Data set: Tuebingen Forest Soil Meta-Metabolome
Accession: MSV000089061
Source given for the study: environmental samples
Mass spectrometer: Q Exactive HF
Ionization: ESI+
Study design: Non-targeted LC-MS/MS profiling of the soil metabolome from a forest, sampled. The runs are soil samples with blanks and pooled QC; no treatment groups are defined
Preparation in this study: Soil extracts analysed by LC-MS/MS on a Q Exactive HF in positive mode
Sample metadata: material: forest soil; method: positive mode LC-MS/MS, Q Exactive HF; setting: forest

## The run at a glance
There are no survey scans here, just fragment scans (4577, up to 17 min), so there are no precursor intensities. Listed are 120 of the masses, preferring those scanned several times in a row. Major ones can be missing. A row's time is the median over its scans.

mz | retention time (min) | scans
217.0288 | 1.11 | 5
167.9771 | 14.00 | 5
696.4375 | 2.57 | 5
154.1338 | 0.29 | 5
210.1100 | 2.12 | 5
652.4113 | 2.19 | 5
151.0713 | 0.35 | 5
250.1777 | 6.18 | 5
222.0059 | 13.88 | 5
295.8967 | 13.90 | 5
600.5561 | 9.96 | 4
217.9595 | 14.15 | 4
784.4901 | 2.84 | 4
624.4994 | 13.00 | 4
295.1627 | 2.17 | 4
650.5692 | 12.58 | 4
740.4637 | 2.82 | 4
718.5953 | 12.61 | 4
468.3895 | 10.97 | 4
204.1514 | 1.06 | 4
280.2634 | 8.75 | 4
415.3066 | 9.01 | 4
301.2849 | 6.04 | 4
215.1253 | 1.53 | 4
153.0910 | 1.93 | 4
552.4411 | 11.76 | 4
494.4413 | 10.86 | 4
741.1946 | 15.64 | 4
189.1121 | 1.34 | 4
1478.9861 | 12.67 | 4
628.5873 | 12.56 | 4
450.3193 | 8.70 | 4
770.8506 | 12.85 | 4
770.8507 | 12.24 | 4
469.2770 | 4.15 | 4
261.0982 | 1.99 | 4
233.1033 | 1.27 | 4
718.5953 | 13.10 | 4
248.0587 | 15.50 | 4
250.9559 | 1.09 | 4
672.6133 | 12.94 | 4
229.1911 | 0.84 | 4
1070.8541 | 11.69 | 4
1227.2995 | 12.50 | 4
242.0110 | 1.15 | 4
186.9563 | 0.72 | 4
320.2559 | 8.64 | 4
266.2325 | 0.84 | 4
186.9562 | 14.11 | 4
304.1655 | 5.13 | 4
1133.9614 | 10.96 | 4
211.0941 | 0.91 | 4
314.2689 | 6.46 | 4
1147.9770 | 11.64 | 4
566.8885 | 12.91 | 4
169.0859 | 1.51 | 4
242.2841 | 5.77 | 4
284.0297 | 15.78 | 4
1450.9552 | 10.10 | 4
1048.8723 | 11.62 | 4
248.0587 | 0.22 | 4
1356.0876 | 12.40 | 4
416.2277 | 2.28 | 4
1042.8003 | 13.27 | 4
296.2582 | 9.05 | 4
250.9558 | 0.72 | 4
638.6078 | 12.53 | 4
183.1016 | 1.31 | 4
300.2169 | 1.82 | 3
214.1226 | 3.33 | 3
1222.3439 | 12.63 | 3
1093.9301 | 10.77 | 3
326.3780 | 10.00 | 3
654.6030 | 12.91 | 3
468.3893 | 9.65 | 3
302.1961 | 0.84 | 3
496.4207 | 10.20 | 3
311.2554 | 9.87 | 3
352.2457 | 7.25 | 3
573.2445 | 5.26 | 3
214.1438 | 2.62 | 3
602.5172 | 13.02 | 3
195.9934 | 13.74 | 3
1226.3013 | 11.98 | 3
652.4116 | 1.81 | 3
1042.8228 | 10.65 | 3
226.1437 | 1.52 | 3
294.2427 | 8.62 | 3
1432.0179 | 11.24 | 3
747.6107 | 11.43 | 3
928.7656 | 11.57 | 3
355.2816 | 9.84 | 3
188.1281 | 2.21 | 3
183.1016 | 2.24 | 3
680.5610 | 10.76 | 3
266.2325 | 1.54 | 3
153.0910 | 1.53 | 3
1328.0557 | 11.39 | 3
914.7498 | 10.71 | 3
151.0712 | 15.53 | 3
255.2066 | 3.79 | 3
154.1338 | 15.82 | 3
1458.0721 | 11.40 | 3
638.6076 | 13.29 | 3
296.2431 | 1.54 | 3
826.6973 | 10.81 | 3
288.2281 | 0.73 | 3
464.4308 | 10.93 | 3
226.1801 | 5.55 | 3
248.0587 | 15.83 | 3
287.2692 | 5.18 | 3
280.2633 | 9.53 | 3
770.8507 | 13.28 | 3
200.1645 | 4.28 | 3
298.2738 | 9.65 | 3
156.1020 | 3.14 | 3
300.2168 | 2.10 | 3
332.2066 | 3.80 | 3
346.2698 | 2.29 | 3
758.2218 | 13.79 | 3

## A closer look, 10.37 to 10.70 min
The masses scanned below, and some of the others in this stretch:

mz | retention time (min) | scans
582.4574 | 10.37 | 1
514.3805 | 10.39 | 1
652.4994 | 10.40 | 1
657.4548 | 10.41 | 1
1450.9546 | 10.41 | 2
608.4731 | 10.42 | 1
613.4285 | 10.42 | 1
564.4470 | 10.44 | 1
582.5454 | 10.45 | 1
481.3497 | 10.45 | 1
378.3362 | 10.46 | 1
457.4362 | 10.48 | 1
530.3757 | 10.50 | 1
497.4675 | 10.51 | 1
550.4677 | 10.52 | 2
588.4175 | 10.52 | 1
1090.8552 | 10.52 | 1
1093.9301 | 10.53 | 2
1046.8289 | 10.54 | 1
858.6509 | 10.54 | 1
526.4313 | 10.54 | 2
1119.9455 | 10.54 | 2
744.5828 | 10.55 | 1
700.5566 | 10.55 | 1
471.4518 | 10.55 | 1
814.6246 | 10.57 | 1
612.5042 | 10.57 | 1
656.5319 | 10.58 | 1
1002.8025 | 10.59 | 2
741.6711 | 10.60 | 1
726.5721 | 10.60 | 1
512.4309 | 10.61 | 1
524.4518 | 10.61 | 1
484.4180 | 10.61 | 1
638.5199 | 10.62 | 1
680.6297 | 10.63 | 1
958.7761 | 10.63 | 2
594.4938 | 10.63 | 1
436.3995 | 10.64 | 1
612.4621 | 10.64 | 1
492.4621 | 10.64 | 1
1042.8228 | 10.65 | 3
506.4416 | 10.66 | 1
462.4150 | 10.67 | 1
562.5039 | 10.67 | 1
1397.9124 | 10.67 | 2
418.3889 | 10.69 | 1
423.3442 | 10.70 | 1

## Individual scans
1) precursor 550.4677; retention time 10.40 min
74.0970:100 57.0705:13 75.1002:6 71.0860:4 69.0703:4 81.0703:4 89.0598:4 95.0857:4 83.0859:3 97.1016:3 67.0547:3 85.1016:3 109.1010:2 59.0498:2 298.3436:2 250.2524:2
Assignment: Best ion formula, uncertain: C30H64NO7+.
Peaks: 57.0705: C4H9+; 69.0703: C5H9+; 71.0860: C5H11+; 81.0703: C6H9+; 95.0857: C7H11+

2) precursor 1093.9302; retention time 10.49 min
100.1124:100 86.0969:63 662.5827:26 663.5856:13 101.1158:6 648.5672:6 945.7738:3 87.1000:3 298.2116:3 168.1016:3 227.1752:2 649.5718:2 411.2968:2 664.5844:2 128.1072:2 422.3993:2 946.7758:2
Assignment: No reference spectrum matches. Formula: undetermined. Small ions: 100.1124 C6H14N+, 86.0969 C5H12N+.

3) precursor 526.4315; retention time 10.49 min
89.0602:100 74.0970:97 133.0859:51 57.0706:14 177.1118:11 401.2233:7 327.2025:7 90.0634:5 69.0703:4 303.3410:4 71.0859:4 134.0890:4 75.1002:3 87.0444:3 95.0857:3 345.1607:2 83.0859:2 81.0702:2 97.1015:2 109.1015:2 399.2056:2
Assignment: Best ion formula, uncertain: C27H60NO8+. Likely class: Organooxygen compounds.
Peaks: 57.0706: C4H9+; 327.2025: C14H31O8+

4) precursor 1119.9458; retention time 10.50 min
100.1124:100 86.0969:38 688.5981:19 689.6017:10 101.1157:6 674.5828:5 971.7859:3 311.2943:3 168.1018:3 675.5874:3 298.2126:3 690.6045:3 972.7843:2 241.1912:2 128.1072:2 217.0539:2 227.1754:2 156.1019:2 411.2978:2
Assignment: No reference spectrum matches. Formula: undetermined. Small ions: 100.1124 C6H14N+, 86.0969 C5H12N+.

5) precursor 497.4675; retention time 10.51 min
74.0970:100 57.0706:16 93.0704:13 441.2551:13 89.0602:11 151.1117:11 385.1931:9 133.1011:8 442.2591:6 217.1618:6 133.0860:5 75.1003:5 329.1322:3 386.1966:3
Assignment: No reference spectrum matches. Tentative formulas, best first: C30H61N2O3+ 0.53. If right, neutral C30H60N2O3, [M+H]+. Under C30H61N2O3+: assigned product ions: 151.1117 C10H15O+, 133.1011 C10H13+, 93.0704 C7H9+, 74.0970 C4H12N+, 57.0706 C4H9+.

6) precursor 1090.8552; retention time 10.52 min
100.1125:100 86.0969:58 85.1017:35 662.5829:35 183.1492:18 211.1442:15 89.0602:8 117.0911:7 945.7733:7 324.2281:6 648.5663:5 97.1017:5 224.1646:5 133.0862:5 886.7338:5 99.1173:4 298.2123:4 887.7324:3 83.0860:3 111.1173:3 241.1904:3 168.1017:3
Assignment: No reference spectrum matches. Formula: undetermined. Small ions: 117.0911 C6H13O2+, 100.1125 C6H14N+, 89.0602 C4H9O2+, 86.0969 C5H12N+, 85.1017 C6H13+.

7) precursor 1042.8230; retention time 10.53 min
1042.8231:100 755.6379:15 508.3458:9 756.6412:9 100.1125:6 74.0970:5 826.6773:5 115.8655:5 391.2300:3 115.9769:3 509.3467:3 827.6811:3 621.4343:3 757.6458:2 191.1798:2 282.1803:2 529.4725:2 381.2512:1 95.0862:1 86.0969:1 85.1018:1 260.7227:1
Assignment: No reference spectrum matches. Formula: undetermined. Small ions: 100.1125 C6H14N+, 95.0862 C7H11+, 86.0969 C5H12N+, 85.1018 C6H13+, 74.0970 C4H12N+.

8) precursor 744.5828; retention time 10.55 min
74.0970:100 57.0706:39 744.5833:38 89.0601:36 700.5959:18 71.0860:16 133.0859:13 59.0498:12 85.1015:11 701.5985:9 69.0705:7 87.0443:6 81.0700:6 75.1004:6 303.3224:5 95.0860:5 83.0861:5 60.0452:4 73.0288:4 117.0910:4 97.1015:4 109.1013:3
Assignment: Composition C38H82NO12+; not identified further.
Peaks: 57.0706: C4H9+; 59.0498: C3H7O+; 69.0705: C5H9+; 71.0860: C5H11+; 81.0700: C6H9+; 83.0861: C6H11+; 85.1015: C6H13+; 87.0443: C4H7O2+; 89.0601: C4H9O2+; 95.0860: C7H11+; 133.0859: C6H13O3+; 744.5833: C38H82NO12+ (precursor)

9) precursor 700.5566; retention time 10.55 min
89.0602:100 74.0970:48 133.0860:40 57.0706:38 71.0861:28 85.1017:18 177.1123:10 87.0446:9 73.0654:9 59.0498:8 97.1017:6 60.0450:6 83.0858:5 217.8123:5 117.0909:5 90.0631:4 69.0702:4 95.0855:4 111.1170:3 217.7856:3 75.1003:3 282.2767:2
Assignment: Composition C36H78NO11+; not identified further.
Peaks: 57.0706: C4H9+; 59.0498: C3H7O+; 69.0702: C5H9+; 71.0861: C5H11+; 73.0654: C4H9O+; 83.0858: C6H11+; 85.1017: C6H13+; 87.0446: C4H7O2+; 89.0602: C4H9O2+; 97.1017: C7H13+; 117.0909: C6H13O2+; 133.0860: C6H13O3+; 177.1123: C8H17O4+

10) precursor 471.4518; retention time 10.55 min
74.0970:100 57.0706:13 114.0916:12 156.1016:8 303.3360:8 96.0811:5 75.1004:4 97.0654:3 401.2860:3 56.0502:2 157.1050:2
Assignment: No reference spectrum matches. Tentative formulas, best first: C28H59N2O3+ 0.54. If right, neutral C28H58N2O3, [M+H]+. Under C28H59N2O3+: peaks explained: 156.1016 C8H14NO2+, 114.0916 C6H12NO+, 96.0811 C6H10N+, 74.0970 C4H12N+, 57.0706 C4H9+.

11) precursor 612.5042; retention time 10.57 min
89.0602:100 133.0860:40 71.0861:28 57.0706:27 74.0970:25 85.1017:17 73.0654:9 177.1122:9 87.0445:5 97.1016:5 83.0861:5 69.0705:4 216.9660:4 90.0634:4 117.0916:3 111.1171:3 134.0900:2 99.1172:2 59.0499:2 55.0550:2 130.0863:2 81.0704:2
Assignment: Composition C32H70NO9+; not identified further. Likely class: Organooxygen compounds.
Peaks: 57.0706: C4H9+; 69.0705: C5H9+; 71.0861: C5H11+; 73.0654: C4H9O+; 83.0861: C6H11+; 85.1017: C6H13+; 87.0445: C4H7O2+; 97.1016: C7H13+

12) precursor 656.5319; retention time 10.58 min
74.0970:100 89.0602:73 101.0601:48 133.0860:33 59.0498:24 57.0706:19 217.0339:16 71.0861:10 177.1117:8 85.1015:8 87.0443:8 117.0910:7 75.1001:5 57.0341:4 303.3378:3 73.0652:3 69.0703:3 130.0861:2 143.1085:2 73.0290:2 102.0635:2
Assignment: Composition C34H74NO10+; not identified further. Likely class: Organooxygen compounds. A better scan would help confirm this.
Peaks: 57.0341: C3H5O+; 57.0706: C4H9+; 59.0498: C3H7O+; 71.0861: C5H11+; 85.1015: C6H13+; 87.0443: C4H7O2+; 101.0601: C5H9O2+; 117.0910: C6H13O2+

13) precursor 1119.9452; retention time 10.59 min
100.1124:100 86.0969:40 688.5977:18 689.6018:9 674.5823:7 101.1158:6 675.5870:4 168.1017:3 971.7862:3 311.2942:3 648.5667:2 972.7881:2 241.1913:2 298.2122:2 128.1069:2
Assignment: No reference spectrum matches. Formula: undetermined. Small ions: 100.1124 C6H14N+, 86.0969 C5H12N+.

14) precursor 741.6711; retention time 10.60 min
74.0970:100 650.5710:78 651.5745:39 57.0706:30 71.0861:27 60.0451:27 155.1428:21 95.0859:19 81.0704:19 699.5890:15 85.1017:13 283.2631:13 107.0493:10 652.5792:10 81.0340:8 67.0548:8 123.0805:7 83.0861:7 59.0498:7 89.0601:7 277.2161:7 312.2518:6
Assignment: Best ion formula, uncertain: C44H89N2O6+. This ion alone may not settle the call.
Peaks: 57.0706: C4H9+; 59.0498: C3H7O+; 60.0451: C2H6NO+; 67.0548: C5H7+; 71.0861: C5H11+; 74.0970: C4H12N+; 81.0340: C5H5O+; 81.0704: C6H9+; 83.0861: C6H11+; 85.1017: C6H13+; 95.0859: C7H11+; 107.0493: C7H7O+; 123.0805: C8H11O+; 155.1428: C10H19O+

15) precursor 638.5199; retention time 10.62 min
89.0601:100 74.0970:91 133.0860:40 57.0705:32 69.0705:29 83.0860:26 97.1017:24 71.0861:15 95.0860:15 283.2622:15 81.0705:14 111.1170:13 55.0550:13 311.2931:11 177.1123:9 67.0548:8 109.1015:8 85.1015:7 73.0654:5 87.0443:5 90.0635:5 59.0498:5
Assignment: Composition C34H72NO9+; not identified further.
Peaks: 55.0550: C4H7+; 57.0705: C4H9+; 59.0498: C3H7O+; 67.0548: C5H7+; 69.0705: C5H9+; 71.0861: C5H11+; 73.0654: C4H9O+; 81.0705: C6H9+; 83.0860: C6H11+; 85.1015: C6H13+; 87.0443: C4H7O2+; 95.0860: C7H11+; 97.1017: C7H13+; 109.1015: C8H13+; 111.1170: C8H15+

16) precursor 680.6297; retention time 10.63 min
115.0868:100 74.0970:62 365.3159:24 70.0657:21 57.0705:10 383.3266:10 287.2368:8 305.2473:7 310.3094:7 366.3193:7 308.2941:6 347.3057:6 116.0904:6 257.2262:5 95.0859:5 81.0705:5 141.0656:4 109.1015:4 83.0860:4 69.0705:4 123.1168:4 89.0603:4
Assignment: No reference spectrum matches. Tentative formulas, best first: C41H82N3O4+ 0.43. Small ions: 115.0868 C5H11N2O+, 95.0859 C7H11+, 74.0970 C4H12N+, 70.0657 C4H8N+, 57.0705 C4H9+.

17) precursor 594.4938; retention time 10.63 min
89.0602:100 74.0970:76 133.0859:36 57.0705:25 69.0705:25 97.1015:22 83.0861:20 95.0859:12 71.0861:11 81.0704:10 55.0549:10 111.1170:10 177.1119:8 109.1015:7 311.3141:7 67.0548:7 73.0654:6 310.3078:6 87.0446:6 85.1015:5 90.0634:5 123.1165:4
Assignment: Composition C32H68NO8+; not identified further. Likely class: Organooxygen compounds.
Peaks: 55.0549: C4H7+; 57.0705: C4H9+; 67.0548: C5H7+; 69.0705: C5H9+; 71.0861: C5H11+; 73.0654: C4H9O+; 81.0704: C6H9+; 83.0861: C6H11+; 85.1015: C6H13+; 87.0446: C4H7O2+; 95.0859: C7H11+; 97.1015: C7H13+; 109.1015: C8H13+; 111.1170: C8H15+

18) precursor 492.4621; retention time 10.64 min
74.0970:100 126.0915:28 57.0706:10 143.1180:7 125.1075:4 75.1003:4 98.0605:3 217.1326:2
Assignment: Best ion formula, uncertain: C28H62NO5+. This ion alone may not settle the call.
Peaks: 57.0706: C4H9+; 74.0970: C4H12N+; 126.0915: C7H12NO+

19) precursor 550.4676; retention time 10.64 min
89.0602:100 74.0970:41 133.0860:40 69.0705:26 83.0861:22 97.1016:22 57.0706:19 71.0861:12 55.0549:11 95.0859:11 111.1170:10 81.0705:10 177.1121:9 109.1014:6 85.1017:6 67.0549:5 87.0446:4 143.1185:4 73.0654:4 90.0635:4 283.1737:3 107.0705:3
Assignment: Composition C30H64NO7+; not identified further. Likely class: Organooxygen compounds.
Peaks: 55.0549: C4H7+; 57.0706: C4H9+; 67.0549: C5H7+; 69.0705: C5H9+; 71.0861: C5H11+; 73.0654: C4H9O+; 81.0705: C6H9+; 83.0861: C6H11+; 85.1017: C6H13+; 87.0446: C4H7O2+; 95.0859: C7H11+; 97.1016: C7H13+; 109.1014: C8H13+; 111.1170: C8H15+

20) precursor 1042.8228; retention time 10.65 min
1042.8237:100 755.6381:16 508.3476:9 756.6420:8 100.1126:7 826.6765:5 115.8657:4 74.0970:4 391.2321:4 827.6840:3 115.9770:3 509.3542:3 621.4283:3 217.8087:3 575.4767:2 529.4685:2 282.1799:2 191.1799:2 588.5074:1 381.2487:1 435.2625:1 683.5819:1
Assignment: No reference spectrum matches. Formula: undetermined. Small ions: 100.1126 C6H14N+, 74.0970 C4H12N+.

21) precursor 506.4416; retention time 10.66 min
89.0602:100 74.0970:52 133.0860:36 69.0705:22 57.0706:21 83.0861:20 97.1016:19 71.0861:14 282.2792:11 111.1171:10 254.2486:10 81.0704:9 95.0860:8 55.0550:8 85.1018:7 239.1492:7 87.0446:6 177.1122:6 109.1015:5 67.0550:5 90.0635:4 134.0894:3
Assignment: Composition C28H60NO6+; not identified further.
Peaks: 55.0550: C4H7+; 57.0706: C4H9+; 67.0550: C5H7+; 69.0705: C5H9+; 71.0861: C5H11+; 81.0704: C6H9+; 83.0861: C6H11+; 85.1018: C6H13+; 87.0446: C4H7O2+; 95.0860: C7H11+; 97.1016: C7H13+; 109.1015: C8H13+; 111.1171: C8H15+; 239.1492: C10H23O6+; 254.2486: C16H32NO+

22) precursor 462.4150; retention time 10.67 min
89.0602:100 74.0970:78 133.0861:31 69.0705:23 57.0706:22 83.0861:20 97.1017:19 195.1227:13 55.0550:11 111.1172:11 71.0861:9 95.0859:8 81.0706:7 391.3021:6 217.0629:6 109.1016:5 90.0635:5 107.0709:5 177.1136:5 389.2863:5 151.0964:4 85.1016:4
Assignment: Composition C26H56NO5+; not identified further. Likely class: Organooxygen compounds.
Peaks: 55.0550: C4H7+; 57.0706: C4H9+; 69.0705: C5H9+; 71.0861: C5H11+; 81.0706: C6H9+; 83.0861: C6H11+; 85.1016: C6H13+; 95.0859: C7H11+; 97.1017: C7H13+; 107.0709: C4H11O3+; 109.1016: C8H13+; 111.1172: C8H15+; 151.0964: C6H15O4+; 195.1227: C8H19O5+

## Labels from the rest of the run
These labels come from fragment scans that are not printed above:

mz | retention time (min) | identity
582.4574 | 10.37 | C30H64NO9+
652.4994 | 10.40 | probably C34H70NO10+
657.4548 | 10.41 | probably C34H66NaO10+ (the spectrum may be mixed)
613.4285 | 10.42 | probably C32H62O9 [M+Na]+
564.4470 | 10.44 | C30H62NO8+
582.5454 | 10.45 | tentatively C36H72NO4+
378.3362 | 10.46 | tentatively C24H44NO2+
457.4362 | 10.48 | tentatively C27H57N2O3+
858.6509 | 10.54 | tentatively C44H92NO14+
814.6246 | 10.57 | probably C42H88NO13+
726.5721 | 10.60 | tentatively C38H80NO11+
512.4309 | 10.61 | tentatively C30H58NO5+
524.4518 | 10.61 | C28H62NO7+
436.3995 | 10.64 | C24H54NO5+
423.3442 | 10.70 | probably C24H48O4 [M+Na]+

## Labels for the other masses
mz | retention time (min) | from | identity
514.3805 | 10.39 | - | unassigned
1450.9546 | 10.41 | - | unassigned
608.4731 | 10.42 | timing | probably [M+NH4]+ of the molecule that gives 613.4285 (C32H62O9)
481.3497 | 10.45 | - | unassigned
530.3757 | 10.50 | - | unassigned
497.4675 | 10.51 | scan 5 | unassigned
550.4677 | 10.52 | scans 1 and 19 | tentatively C30H64NO7+
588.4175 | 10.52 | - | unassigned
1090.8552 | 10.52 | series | probably a PEG-type polymer or detergent, in a series 44.026 Da apart in neutral mass
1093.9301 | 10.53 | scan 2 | unassigned
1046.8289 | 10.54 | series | probably a PEG-type polymer or detergent, in a series 44.026 Da apart in neutral mass
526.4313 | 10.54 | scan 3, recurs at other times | tentatively C27H60NO8+ (perhaps background, or a peak's tail)
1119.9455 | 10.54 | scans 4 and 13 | unassigned
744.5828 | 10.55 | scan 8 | C38H82NO12+
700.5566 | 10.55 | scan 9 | C36H78NO11+
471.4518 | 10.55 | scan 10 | unassigned
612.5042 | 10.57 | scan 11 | C32H70NO9+
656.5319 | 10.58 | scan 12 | probably C34H74NO10+
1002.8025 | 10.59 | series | probably a PEG-type polymer or detergent, in a series 44.026 Da apart in neutral mass
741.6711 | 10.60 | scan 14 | tentatively C44H89N2O6+
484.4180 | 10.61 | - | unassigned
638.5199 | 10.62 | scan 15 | C34H72NO9+
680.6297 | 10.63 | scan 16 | unassigned
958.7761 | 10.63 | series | probably a PEG-type polymer or detergent, in a series 44.026 Da apart in neutral mass
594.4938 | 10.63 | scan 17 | C32H68NO8+
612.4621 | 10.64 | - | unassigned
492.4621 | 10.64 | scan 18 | tentatively C28H62NO5+
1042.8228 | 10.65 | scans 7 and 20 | unassigned
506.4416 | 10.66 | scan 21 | C28H60NO6+
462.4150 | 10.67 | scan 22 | C26H56NO5+
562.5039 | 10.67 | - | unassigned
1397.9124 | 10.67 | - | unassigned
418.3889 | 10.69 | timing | probably [M+NH4]+ of the molecule that gives 423.3442 (C24H48O4)

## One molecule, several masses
- At 10.42 min, 2 masses probably come from one molecule, C32H62O9: 613.4285 [M+Na]+ and 608.4731 [M+NH4]+.
- At 10.70 min, 2 masses probably come from one molecule, C24H48O4: 423.3442 [M+Na]+ and 418.3889 [M+NH4]+.